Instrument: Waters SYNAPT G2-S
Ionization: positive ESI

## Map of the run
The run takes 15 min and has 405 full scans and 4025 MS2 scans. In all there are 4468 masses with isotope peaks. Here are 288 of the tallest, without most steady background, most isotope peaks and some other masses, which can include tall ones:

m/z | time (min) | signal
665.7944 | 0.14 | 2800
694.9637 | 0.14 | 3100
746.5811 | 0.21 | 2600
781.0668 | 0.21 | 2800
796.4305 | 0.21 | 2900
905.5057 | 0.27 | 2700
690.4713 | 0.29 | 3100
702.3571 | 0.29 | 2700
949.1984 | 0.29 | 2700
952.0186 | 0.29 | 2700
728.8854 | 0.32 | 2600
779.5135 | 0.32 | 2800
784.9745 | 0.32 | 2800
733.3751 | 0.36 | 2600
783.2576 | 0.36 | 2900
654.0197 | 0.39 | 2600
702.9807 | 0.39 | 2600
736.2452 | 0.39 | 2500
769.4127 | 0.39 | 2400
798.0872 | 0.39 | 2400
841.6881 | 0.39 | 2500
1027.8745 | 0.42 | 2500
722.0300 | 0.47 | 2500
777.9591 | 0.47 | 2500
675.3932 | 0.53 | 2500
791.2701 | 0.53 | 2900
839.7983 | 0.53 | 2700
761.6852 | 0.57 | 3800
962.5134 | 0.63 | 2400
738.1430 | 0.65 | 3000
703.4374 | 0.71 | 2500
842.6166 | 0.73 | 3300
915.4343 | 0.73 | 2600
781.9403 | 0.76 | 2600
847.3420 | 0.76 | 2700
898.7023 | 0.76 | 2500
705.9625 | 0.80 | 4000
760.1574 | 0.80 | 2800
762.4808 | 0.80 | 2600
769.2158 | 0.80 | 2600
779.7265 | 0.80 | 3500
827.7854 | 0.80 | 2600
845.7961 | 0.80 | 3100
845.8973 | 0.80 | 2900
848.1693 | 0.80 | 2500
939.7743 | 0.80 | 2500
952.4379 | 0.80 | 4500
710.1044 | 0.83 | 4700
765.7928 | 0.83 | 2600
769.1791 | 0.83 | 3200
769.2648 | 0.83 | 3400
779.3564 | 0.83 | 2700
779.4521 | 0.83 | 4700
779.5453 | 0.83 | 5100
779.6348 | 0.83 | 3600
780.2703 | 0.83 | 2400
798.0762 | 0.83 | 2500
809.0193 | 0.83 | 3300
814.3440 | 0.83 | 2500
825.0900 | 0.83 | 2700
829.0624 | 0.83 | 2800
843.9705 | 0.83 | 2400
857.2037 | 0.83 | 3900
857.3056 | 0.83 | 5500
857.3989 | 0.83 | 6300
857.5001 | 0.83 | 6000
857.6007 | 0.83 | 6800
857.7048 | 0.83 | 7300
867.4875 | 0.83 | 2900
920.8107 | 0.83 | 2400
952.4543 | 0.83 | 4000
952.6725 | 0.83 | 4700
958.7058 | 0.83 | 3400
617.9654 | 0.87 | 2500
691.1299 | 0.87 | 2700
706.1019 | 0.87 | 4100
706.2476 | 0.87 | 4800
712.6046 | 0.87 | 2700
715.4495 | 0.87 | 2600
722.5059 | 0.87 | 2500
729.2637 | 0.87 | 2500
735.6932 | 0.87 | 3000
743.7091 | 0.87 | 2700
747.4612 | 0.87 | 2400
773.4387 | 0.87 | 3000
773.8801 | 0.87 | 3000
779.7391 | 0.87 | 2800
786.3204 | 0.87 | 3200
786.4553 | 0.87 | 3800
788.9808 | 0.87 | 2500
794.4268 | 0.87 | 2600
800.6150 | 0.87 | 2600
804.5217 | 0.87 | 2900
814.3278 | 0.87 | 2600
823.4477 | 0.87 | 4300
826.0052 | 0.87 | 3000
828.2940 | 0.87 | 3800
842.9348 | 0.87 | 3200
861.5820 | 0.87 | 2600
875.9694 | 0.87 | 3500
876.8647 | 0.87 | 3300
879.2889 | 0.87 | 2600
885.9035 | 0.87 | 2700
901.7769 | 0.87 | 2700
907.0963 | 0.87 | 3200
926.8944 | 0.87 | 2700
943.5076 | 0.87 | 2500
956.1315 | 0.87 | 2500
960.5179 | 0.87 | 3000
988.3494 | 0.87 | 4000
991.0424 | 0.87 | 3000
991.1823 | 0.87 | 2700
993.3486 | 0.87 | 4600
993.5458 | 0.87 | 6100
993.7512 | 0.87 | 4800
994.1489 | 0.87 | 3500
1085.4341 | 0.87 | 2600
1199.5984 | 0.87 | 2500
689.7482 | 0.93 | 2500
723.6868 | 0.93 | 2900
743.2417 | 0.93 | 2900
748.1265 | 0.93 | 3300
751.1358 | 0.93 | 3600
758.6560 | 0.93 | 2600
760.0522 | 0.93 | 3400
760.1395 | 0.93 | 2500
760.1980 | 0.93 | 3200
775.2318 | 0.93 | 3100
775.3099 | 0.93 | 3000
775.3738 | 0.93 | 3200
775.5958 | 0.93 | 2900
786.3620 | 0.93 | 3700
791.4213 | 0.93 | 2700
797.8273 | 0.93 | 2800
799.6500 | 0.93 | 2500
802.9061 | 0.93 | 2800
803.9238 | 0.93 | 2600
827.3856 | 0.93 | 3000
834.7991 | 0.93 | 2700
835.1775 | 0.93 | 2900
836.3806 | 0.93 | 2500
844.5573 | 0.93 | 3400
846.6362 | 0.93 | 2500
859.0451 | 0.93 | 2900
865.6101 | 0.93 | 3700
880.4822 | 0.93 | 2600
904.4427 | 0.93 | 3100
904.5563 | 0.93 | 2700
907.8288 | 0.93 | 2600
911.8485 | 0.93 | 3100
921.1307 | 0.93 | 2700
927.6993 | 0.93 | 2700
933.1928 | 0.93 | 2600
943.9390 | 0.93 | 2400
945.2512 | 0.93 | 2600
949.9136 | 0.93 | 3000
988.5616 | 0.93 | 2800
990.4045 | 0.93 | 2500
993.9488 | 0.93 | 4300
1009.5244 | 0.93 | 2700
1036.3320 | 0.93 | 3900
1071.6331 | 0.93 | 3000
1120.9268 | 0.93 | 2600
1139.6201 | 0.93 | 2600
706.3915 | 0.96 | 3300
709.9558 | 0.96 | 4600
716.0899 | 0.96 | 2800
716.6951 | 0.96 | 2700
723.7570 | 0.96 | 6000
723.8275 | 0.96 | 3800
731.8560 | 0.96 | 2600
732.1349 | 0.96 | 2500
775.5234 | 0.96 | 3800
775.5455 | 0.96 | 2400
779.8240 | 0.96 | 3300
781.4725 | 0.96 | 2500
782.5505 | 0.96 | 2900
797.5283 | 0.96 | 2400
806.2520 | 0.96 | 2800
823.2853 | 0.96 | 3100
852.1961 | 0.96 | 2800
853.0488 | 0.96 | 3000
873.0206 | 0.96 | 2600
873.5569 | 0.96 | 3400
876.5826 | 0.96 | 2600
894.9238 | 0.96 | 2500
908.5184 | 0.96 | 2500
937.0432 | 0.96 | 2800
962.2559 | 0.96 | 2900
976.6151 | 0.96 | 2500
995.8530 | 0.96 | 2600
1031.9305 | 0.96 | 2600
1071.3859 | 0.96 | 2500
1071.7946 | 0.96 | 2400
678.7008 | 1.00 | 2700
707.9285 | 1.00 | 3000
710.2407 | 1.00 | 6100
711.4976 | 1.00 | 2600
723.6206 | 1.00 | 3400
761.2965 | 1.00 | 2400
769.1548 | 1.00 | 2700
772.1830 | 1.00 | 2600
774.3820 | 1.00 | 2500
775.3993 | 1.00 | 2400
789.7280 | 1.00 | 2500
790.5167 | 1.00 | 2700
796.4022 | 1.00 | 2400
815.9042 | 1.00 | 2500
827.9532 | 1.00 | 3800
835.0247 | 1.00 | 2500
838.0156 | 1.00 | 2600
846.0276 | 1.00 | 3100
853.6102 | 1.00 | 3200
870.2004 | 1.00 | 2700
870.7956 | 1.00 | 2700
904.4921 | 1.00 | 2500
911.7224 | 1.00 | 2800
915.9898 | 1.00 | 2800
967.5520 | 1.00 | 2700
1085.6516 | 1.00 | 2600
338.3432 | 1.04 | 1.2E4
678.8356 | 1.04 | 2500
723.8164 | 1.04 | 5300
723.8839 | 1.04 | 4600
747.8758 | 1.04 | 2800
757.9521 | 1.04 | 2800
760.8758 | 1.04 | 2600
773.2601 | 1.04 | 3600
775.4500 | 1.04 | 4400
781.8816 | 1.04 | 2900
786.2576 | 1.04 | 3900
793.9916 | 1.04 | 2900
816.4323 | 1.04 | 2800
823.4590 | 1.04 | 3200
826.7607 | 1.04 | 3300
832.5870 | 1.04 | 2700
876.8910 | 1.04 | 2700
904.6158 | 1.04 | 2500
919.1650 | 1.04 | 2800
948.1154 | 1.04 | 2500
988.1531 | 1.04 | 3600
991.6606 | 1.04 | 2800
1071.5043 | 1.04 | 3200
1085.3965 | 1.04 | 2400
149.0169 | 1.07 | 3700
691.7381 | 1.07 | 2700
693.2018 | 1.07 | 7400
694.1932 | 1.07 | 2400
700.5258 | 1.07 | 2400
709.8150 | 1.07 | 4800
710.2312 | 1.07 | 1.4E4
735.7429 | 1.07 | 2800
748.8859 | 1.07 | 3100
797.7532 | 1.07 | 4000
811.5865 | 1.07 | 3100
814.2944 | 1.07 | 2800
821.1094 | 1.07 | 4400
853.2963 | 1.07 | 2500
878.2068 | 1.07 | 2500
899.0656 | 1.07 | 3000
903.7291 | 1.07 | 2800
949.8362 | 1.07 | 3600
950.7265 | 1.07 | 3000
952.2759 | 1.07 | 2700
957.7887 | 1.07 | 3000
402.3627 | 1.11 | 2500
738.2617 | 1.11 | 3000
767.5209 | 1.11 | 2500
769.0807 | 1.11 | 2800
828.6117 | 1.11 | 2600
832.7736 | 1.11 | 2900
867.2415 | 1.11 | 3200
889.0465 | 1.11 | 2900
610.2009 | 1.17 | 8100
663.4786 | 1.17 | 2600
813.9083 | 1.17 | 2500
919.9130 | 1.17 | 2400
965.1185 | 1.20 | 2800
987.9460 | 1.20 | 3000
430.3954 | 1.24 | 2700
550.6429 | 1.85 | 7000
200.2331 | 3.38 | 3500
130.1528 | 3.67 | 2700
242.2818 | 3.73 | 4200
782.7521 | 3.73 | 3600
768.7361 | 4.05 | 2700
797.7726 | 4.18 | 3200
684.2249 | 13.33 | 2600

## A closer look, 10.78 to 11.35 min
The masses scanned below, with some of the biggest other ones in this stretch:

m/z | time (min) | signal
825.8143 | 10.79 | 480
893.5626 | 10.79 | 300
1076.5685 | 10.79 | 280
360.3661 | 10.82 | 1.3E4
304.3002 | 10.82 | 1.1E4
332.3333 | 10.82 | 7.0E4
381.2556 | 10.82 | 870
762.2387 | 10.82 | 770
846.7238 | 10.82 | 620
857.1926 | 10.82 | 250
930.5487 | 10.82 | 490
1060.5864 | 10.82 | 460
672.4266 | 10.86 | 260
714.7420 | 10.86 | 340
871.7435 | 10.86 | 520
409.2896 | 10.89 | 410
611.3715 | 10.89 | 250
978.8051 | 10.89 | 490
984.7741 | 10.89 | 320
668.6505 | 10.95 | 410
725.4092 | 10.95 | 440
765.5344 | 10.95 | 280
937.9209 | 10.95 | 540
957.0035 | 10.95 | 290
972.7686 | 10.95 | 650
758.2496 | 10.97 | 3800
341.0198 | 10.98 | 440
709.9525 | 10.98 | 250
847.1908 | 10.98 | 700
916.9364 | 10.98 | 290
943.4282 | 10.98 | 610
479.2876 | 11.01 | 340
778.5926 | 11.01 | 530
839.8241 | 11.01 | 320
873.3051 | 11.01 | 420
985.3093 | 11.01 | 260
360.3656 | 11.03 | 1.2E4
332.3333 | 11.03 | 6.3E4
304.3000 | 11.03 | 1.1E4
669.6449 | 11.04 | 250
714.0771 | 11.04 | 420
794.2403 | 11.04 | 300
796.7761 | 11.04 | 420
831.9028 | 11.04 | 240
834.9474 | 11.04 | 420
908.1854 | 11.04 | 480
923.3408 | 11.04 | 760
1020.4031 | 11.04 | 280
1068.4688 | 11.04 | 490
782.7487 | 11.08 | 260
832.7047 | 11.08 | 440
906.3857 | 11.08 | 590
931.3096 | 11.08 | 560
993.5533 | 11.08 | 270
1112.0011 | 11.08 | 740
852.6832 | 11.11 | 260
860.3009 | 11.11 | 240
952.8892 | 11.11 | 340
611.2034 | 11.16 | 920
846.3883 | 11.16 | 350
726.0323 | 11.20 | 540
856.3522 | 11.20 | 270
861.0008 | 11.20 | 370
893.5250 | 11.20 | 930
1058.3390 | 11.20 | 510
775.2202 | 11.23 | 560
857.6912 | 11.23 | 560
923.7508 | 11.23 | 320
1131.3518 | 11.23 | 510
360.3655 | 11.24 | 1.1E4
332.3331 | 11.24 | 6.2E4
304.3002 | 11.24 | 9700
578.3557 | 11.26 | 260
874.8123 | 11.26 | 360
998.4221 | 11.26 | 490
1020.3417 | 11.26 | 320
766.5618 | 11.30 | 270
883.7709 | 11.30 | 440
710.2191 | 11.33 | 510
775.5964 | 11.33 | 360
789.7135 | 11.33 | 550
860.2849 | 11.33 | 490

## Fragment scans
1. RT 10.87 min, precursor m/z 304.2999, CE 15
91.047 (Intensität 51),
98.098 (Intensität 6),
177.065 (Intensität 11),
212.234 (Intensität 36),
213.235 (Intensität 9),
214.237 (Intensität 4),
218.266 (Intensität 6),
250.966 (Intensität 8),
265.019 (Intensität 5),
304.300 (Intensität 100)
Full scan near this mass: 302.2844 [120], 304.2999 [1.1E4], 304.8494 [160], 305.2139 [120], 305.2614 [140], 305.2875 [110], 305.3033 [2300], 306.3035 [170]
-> Best ion formula, uncertain: C21H38N+. A better scan would help confirm this.

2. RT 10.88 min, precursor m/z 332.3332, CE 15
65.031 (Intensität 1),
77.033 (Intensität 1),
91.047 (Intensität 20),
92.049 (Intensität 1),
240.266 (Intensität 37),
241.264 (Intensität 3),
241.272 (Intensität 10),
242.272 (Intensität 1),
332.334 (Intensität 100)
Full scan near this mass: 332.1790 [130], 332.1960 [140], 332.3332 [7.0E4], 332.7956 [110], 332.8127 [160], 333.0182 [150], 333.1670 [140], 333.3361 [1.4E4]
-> Likely Benzyl-dimethyl-tetradecylammonium, CCCCCCCCCCCCCC[N+](C)(C)Cc1ccccc1 or a close isomer (C23H42N, [M]+). Estimated probability 0.88. Likely class: Benzene and substituted derivatives. A better scan would help confirm this.
Candidates, with the chance of each: Benzyl-dimethyl-tetradecylammonium, CCCCCCCCCCCCCC[N+](C)(C)Cc1ccccc1 as [M]+ 0.36 | Piptamine(antibiotic), CCCCCCCCCCCCCCCN(C)Cc1ccccc1 as [M+H]+ 0.04 | N-benzylhexadecan-1-amine, CCCCCCCCCCCCCCCCNCc1ccccc1 as [M+H]+ 0.04 | something else 0.56

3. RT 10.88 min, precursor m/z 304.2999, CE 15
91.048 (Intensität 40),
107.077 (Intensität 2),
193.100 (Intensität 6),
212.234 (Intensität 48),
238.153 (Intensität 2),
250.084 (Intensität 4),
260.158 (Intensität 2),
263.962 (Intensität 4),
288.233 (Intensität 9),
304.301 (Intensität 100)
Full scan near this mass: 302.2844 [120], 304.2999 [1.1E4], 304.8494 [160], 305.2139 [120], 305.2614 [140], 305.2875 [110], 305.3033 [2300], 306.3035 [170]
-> Tentatively Benzododecinium, CCCCCCCCCCCC[N+](C)(C)Cc1ccccc1 or a related isomer (C21H38N, [M]+).

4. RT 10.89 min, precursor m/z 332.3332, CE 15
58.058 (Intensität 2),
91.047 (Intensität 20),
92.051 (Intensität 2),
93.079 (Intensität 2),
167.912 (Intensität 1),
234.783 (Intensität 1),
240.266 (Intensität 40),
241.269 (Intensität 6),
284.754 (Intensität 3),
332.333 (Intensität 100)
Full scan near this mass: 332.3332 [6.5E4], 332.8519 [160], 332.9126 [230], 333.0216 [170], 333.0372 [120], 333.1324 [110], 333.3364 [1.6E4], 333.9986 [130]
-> Likely Benzyl-dimethyl-tetradecylammonium, CCCCCCCCCCCCCC[N+](C)(C)Cc1ccccc1 or a close isomer (C23H42N, [M]+). Estimated probability 0.89. Likely class: Benzene and substituted derivatives. A better scan would help confirm this.
Candidates, with the chance of each: Benzyl-dimethyl-tetradecylammonium, CCCCCCCCCCCCCC[N+](C)(C)Cc1ccccc1 as [M]+ 0.36 | Piptamine(antibiotic), CCCCCCCCCCCCCCCN(C)Cc1ccccc1 as [M+H]+ 0.04 | N-benzylhexadecan-1-amine, CCCCCCCCCCCCCCCCNCc1ccccc1 as [M+H]+ 0.04 | something else 0.56

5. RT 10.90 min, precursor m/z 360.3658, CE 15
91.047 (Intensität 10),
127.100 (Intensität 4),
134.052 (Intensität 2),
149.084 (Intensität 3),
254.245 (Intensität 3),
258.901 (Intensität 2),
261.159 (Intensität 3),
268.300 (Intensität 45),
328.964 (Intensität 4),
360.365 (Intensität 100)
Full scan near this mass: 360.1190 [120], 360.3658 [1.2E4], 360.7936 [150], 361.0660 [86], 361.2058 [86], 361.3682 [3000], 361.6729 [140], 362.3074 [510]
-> Tentatively Cetalkonium, CCCCCCCCCCCCCCCC[N+](C)(C)Cc1ccccc1 or a related isomer (C25H46N, [M]+). Estimated probability 0.57. Likely class: Benzene and substituted derivatives. A better scan would help confirm this.

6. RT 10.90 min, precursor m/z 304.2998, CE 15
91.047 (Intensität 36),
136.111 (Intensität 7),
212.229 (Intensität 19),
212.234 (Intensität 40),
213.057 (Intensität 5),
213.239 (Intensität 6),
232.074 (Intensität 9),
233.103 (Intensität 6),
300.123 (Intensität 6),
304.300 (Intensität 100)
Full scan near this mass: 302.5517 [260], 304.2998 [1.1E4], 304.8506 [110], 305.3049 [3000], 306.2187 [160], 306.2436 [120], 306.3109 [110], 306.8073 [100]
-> Likely Benzododecinium, CCCCCCCCCCCC[N+](C)(C)Cc1ccccc1 or a close isomer (C21H38N, [M]+).

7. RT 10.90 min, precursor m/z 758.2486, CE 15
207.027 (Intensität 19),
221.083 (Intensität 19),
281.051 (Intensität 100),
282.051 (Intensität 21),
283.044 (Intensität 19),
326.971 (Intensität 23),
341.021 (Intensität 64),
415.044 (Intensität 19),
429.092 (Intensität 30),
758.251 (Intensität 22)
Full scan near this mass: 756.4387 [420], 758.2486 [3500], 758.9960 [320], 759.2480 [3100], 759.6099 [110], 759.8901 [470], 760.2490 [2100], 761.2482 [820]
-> Likely siloxane background ion. A better scan would help confirm this. Estimated probability 0.93.

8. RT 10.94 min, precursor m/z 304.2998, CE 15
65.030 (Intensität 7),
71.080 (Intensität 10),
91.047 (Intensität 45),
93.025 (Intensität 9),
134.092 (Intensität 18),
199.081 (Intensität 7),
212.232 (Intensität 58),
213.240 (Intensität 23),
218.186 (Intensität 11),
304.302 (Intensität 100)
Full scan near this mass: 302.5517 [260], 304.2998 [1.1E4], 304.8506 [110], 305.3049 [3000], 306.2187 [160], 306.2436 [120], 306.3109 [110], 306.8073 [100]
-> Ion formula C21H38N+; adduct and structure open. A better scan would help confirm this. Much of the strong signal is not assigned to this ion.

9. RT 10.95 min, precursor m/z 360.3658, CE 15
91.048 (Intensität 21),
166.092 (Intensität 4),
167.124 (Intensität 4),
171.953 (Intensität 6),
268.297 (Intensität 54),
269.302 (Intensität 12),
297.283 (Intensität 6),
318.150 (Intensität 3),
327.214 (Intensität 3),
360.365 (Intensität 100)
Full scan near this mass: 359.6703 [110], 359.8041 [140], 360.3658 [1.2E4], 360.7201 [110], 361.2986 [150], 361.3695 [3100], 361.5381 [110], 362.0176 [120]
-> Tentatively Cetalkonium, CCCCCCCCCCCCCCCC[N+](C)(C)Cc1ccccc1 or a related isomer (C25H46N, [M]+). A better scan would help confirm this. Estimated probability 0.58.

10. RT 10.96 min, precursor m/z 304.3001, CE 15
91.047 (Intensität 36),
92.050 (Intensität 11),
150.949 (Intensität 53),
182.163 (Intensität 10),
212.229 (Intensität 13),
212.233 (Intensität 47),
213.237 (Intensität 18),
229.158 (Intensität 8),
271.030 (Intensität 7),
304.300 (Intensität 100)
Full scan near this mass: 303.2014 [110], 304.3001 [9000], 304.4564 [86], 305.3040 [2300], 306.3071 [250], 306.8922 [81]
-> Ion formula C21H38N+; adduct and structure open. A better scan would help confirm this. Much of the strong signal is not assigned to this ion.

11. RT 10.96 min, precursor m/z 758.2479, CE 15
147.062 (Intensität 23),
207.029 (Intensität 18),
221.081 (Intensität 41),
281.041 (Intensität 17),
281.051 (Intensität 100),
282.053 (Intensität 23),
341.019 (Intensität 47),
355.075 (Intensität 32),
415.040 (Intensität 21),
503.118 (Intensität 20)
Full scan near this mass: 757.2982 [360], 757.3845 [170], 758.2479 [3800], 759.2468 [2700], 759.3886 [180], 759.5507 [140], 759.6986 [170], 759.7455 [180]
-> Likely siloxane background ion. A better scan would help confirm this. Estimated probability 0.93.

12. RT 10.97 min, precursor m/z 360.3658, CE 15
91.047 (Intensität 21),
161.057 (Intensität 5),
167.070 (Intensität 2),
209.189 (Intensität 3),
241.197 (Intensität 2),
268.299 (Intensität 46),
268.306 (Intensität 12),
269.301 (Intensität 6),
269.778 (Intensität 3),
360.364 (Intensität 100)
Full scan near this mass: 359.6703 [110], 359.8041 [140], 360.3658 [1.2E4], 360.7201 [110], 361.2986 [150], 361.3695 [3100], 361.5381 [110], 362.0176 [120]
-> Tentatively Cetalkonium, CCCCCCCCCCCCCCCC[N+](C)(C)Cc1ccccc1 or a related isomer (C25H46N, [M]+). A better scan would help confirm this. Estimated probability 0.58.

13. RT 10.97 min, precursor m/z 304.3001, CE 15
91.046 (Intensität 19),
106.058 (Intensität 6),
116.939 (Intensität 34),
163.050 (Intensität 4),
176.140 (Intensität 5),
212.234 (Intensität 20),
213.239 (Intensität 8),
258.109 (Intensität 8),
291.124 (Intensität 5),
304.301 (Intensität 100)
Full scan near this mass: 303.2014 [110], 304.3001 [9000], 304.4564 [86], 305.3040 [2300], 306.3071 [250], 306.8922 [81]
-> Ion formula C21H38N+; adduct and structure open. A better scan would help confirm this.

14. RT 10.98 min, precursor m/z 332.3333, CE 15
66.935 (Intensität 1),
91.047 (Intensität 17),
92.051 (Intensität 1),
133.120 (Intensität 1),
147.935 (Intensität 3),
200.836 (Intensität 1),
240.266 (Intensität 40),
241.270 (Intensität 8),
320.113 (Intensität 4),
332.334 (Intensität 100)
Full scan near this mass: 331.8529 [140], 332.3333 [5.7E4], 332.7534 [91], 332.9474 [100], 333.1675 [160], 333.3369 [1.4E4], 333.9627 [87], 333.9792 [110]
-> Likely Benzyl-dimethyl-tetradecylammonium, CCCCCCCCCCCCCC[N+](C)(C)Cc1ccccc1 or a close isomer (C23H42N, [M]+). Estimated probability 0.89. Likely class: Benzene and substituted derivatives. A better scan would help confirm this.
Candidates, with the chance of each: Benzyl-dimethyl-tetradecylammonium, CCCCCCCCCCCCCC[N+](C)(C)Cc1ccccc1 as [M]+ 0.36 | Piptamine(antibiotic), CCCCCCCCCCCCCCCN(C)Cc1ccccc1 as [M+H]+ 0.04 | N-benzylhexadecan-1-amine, CCCCCCCCCCCCCCCCNCc1ccccc1 as [M+H]+ 0.04 | something else 0.56

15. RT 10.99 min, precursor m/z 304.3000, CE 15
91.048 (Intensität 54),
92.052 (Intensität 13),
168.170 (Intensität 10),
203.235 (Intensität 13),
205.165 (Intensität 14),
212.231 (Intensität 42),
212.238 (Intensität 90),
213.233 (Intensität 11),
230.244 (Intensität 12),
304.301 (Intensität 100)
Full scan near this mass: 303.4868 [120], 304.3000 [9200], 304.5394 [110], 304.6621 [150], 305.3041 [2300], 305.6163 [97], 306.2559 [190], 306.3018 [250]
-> Ion formula C21H38N+; adduct and structure open. A better scan would help confirm this.

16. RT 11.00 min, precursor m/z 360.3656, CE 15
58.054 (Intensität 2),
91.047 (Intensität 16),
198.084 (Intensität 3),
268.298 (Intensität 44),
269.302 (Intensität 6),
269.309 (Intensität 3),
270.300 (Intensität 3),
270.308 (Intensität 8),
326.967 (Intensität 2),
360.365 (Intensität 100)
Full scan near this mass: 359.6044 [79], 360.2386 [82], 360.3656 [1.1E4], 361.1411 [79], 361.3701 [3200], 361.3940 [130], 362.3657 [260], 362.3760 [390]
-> Tentatively Cetalkonium, CCCCCCCCCCCCCCCC[N+](C)(C)Cc1ccccc1 or a related isomer (C25H46N, [M]+). A better scan would help confirm this. Estimated probability 0.58.

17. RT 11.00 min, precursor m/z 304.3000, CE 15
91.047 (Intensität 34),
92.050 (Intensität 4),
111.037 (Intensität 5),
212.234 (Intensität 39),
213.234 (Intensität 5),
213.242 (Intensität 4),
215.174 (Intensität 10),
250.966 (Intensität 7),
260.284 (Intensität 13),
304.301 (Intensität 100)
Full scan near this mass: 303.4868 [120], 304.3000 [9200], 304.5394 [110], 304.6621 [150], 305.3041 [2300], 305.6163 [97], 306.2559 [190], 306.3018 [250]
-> Ion formula C21H38N+; adduct and structure open. A better scan would help confirm this.

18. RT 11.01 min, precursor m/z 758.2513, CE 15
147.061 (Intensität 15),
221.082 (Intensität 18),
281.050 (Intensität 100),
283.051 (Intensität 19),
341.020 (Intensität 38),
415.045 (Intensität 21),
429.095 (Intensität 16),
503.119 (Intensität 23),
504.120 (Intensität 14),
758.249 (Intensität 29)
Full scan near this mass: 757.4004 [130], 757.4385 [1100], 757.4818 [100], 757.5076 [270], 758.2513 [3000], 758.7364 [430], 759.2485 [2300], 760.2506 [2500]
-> Likely siloxane background ion. A better scan would help confirm this. Estimated probability 0.93.

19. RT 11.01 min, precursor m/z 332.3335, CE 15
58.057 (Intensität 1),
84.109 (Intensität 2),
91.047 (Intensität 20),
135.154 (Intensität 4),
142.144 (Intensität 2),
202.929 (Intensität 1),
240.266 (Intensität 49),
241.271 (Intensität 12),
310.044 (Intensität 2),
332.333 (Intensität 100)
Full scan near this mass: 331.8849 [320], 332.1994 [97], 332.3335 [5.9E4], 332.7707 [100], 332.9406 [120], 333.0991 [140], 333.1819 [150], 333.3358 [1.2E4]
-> Likely Benzyl-dimethyl-tetradecylammonium, CCCCCCCCCCCCCC[N+](C)(C)Cc1ccccc1 or a close isomer (C23H42N, [M]+). Estimated probability 0.89. Likely class: Benzene and substituted derivatives. A better scan would help confirm this.
Candidates, with the chance of each: Benzyl-dimethyl-tetradecylammonium, CCCCCCCCCCCCCC[N+](C)(C)Cc1ccccc1 as [M]+ 0.36 | Piptamine(antibiotic), CCCCCCCCCCCCCCCN(C)Cc1ccccc1 as [M+H]+ 0.04 | N-benzylhexadecan-1-amine, CCCCCCCCCCCCCCCCNCc1ccccc1 as [M+H]+ 0.04 | something else 0.56

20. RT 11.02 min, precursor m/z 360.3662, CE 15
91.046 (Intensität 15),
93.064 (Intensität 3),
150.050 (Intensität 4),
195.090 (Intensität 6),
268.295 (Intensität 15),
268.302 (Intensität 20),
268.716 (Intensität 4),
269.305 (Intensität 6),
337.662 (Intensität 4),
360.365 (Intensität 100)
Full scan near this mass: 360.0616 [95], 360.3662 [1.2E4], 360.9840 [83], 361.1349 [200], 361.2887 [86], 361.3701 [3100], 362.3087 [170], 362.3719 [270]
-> Best ion formula, uncertain: C25H46N+. A better scan would help confirm this.

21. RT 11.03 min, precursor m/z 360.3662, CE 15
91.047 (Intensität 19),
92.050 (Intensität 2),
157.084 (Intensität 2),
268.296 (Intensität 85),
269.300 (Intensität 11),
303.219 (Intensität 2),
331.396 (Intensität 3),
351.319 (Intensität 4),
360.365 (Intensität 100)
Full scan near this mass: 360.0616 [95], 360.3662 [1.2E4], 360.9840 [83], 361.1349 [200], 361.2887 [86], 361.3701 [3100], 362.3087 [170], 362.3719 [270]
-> Tentatively Cetalkonium, CCCCCCCCCCCCCCCC[N+](C)(C)Cc1ccccc1 or a related isomer (C25H46N, [M]+). A better scan would help confirm this. Estimated probability 0.58.

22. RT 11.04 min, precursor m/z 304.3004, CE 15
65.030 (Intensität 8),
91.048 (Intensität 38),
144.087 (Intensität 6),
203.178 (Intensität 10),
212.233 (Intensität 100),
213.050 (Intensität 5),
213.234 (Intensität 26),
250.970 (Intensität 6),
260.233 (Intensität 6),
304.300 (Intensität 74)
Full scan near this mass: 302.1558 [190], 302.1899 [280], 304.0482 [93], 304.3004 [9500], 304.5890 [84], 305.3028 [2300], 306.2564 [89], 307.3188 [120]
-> Ion formula C21H38N+; adduct and structure open. A better scan would help confirm this. Much of the strong signal is not assigned to this ion.

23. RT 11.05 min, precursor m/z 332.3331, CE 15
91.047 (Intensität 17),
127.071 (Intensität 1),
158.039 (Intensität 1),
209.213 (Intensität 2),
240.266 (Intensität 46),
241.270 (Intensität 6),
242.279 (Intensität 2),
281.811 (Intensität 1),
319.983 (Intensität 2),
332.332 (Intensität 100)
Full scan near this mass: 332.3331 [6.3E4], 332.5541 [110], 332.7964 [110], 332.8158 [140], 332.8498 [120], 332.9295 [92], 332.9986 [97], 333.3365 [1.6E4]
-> Tentatively Benzyl-dimethyl-tetradecylammonium, CCCCCCCCCCCCCC[N+](C)(C)Cc1ccccc1 or a related isomer (C23H42N, [M]+). A better scan would help confirm this. Estimated probability 0.53.

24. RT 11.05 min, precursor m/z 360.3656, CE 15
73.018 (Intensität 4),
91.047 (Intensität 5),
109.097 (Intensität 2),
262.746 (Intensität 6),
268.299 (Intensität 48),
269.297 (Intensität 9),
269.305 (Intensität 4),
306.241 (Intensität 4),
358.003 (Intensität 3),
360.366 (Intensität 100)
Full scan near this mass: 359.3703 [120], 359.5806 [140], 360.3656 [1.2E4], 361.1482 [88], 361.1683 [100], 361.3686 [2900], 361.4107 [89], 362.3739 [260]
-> Tentative formulas, best first: C25H46N+ 0.16. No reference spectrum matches.

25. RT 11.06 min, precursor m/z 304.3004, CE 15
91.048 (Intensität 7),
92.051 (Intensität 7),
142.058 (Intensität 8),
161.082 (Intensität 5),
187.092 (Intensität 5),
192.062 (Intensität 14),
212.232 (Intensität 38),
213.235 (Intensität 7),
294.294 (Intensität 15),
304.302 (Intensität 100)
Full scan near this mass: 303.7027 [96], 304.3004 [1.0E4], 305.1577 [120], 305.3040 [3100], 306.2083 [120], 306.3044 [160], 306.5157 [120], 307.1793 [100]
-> Ion formula C21H38N+; adduct and structure open. A better scan would help confirm this.

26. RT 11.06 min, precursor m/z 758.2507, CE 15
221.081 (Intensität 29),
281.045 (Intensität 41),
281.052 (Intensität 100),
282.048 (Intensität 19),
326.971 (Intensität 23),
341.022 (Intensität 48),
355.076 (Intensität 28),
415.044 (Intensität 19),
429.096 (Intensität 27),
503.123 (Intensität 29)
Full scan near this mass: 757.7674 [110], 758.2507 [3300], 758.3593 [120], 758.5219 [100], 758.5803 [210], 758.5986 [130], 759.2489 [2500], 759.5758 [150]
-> Likely siloxane background ion. A better scan would help confirm this. Estimated probability 0.93.

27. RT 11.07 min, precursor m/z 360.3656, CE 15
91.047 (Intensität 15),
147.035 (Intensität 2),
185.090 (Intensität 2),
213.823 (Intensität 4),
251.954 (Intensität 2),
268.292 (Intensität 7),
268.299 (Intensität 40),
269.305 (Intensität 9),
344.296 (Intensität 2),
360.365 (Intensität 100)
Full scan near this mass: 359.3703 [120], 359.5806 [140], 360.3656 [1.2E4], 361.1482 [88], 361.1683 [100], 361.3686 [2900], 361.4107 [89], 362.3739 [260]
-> Tentatively Cetalkonium, CCCCCCCCCCCCCCCC[N+](C)(C)Cc1ccccc1 or a related isomer (C25H46N, [M]+). A better scan would help confirm this. Estimated probability 0.58.

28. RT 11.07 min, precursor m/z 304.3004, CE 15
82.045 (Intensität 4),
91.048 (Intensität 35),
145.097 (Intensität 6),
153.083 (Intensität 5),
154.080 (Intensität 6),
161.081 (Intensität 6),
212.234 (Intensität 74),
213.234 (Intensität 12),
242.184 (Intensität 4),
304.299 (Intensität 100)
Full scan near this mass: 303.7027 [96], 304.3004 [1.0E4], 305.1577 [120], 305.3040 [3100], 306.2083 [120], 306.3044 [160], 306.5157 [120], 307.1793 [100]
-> [M]+ of C21H38N: Benzododecinium, CCCCCCCCCCCC[N+](C)(C)Cc1ccccc1, or an isomer much like it. Estimated probability 0.91. Likely class: Benzene and substituted derivatives. A better scan would help confirm this.

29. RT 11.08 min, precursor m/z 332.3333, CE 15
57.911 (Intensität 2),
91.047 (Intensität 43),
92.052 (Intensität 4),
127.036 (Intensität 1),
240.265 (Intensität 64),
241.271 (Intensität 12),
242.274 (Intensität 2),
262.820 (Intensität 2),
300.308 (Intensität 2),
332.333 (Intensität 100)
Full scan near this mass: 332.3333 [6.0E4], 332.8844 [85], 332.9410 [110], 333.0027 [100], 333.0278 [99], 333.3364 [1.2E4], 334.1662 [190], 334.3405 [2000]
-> Tentatively Benzyl-dimethyl-tetradecylammonium, CCCCCCCCCCCCCC[N+](C)(C)Cc1ccccc1 or a related isomer (C23H42N, [M]+). A better scan would help confirm this. Estimated probability 0.50.

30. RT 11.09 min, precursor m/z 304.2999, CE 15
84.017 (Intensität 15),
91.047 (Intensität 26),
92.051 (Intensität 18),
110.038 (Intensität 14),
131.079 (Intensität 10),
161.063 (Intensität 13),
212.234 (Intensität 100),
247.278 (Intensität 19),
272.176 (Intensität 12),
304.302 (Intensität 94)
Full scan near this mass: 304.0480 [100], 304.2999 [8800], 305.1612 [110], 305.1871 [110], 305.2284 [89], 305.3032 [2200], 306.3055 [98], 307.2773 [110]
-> Tentatively Benzododecinium, CCCCCCCCCCCC[N+](C)(C)Cc1ccccc1 or a related isomer (C21H38N, [M]+). Estimated probability 0.61.
Candidates for C21H38N [M]+, with the chance of each: Benzododecinium, CCCCCCCCCCCC[N+](C)(C)Cc1ccccc1 0.44 | something else 0.56

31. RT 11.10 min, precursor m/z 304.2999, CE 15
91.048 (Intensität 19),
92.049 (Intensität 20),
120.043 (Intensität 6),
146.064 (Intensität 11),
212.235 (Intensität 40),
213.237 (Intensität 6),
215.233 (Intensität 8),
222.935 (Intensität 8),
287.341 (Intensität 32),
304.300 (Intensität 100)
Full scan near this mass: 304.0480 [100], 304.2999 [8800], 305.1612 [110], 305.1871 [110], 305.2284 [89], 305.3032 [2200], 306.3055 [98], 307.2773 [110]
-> Tentatively Benzododecinium, CCCCCCCCCCCC[N+](C)(C)Cc1ccccc1 or a related isomer (C21H38N, [M]+).

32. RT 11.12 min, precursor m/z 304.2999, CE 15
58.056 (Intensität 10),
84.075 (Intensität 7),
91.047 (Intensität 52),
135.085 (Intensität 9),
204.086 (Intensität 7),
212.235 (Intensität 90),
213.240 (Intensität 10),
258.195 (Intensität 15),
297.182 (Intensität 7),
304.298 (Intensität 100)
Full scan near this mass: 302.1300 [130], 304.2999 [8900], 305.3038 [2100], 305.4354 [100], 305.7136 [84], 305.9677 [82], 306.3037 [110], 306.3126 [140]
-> Tentatively Benzododecinium, CCCCCCCCCCCC[N+](C)(C)Cc1ccccc1 or a related isomer (C21H38N, [M]+). Estimated probability 0.67. Likely class: Benzene and substituted derivatives.
Candidates for C21H38N [M]+, with the chance of each: Benzododecinium, CCCCCCCCCCCC[N+](C)(C)Cc1ccccc1 0.44 | something else 0.56

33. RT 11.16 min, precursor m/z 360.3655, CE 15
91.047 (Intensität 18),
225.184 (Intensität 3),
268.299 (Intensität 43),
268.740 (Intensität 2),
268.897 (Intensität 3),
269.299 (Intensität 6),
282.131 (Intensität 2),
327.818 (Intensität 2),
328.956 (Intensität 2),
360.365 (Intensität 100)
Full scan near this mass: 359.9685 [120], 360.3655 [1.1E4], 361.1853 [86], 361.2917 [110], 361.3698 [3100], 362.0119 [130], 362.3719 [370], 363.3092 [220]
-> Tentatively Cetalkonium, CCCCCCCCCCCCCCCC[N+](C)(C)Cc1ccccc1 or a related isomer (C25H46N, [M]+). A better scan would help confirm this. Estimated probability 0.58.

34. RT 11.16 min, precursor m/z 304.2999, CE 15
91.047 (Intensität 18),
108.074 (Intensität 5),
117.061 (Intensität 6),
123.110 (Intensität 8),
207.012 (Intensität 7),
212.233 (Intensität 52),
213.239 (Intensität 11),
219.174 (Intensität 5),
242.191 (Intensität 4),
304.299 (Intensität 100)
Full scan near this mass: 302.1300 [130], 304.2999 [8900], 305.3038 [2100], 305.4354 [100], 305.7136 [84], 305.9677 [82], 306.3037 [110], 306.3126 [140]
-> Best ion formula, uncertain: C21H38N+.

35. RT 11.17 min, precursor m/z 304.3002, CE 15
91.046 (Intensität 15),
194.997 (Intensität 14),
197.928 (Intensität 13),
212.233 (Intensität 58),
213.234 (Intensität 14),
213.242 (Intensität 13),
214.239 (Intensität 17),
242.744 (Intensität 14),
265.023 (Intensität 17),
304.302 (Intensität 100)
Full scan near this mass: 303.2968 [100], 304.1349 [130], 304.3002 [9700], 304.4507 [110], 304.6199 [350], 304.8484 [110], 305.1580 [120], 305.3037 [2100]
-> Best ion formula, uncertain: C21H38N+. Much of the strong signal is not assigned to this ion.

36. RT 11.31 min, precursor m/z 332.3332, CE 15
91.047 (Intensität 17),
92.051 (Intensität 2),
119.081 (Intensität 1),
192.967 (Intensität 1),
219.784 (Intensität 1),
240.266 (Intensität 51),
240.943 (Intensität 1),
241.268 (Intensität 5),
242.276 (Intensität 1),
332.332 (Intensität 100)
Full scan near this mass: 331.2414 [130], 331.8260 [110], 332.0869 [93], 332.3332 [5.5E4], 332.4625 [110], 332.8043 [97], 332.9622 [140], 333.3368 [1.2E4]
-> [M]+ of C23H42N: Benzyl-dimethyl-tetradecylammonium, CCCCCCCCCCCCCC[N+](C)(C)Cc1ccccc1, or an isomer much like it. Estimated probability 0.96. Likely class: Benzene and substituted derivatives.

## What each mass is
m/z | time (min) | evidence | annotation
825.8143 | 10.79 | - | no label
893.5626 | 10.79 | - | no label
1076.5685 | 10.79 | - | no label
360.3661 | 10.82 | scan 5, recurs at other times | tentatively Cetalkonium or an isomer, C25H46N [M]+, usually a lab contaminant (perhaps background, or a peak's tail)
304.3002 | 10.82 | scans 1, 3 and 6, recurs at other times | likely Benzododecinium or an isomer, C21H38N [M]+, usually a lab contaminant (perhaps background, or a peak's tail)
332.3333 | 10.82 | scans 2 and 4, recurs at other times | likely Benzyl-dimethyl-tetradecylammonium or an isomer, C23H42N [M]+, usually a lab contaminant (perhaps background, or a peak's tail)
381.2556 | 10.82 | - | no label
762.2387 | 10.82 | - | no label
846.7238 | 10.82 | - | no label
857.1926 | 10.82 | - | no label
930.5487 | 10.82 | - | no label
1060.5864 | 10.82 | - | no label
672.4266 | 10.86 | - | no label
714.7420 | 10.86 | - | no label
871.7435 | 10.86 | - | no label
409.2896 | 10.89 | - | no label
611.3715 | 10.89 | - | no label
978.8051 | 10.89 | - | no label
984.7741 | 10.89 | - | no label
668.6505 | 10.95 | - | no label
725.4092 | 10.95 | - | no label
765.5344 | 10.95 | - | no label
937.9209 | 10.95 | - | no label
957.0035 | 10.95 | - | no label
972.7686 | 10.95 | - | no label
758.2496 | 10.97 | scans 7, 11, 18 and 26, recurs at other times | probably a siloxane background ion (perhaps background, or a peak's tail)
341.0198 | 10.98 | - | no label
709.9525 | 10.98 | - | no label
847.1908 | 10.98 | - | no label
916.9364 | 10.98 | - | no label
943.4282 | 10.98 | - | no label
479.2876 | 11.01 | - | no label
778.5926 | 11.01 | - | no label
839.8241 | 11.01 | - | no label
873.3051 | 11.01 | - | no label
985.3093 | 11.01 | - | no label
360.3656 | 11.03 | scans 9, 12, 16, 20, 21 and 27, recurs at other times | tentatively Cetalkonium or an isomer, C25H46N [M]+, usually a lab contaminant (perhaps background, or a peak's tail)
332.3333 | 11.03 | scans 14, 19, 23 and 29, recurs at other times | likely Benzyl-dimethyl-tetradecylammonium or an isomer, C23H42N [M]+, usually a lab contaminant (perhaps background, or a peak's tail)
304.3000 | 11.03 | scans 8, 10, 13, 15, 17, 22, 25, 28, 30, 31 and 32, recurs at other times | likely Benzododecinium or an isomer, C21H38N [M]+, usually a lab contaminant (perhaps background, or a peak's tail)
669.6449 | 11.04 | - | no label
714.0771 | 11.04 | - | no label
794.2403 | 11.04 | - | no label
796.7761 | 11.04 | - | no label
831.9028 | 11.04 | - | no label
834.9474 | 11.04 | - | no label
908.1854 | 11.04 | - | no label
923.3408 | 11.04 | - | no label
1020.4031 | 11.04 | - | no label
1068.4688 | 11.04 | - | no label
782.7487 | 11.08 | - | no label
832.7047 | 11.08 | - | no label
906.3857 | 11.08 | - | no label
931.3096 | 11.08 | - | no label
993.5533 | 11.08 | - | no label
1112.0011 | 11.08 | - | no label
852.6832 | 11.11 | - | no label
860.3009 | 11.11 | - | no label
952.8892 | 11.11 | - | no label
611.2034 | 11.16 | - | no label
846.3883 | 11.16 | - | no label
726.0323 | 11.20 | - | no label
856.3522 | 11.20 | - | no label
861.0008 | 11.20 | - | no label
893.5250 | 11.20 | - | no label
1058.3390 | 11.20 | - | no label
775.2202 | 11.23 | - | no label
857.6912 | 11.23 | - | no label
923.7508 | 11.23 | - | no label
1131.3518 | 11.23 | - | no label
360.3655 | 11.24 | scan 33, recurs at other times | tentatively Cetalkonium or an isomer, C25H46N [M]+, usually a lab contaminant (perhaps background, or a peak's tail)
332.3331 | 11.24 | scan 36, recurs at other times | Benzyl-dimethyl-tetradecylammonium or an isomer, C23H42N [M]+, usually a lab contaminant (perhaps background, or a peak's tail)
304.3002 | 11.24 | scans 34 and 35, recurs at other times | tentatively C21H38N+ (perhaps background, or a peak's tail)
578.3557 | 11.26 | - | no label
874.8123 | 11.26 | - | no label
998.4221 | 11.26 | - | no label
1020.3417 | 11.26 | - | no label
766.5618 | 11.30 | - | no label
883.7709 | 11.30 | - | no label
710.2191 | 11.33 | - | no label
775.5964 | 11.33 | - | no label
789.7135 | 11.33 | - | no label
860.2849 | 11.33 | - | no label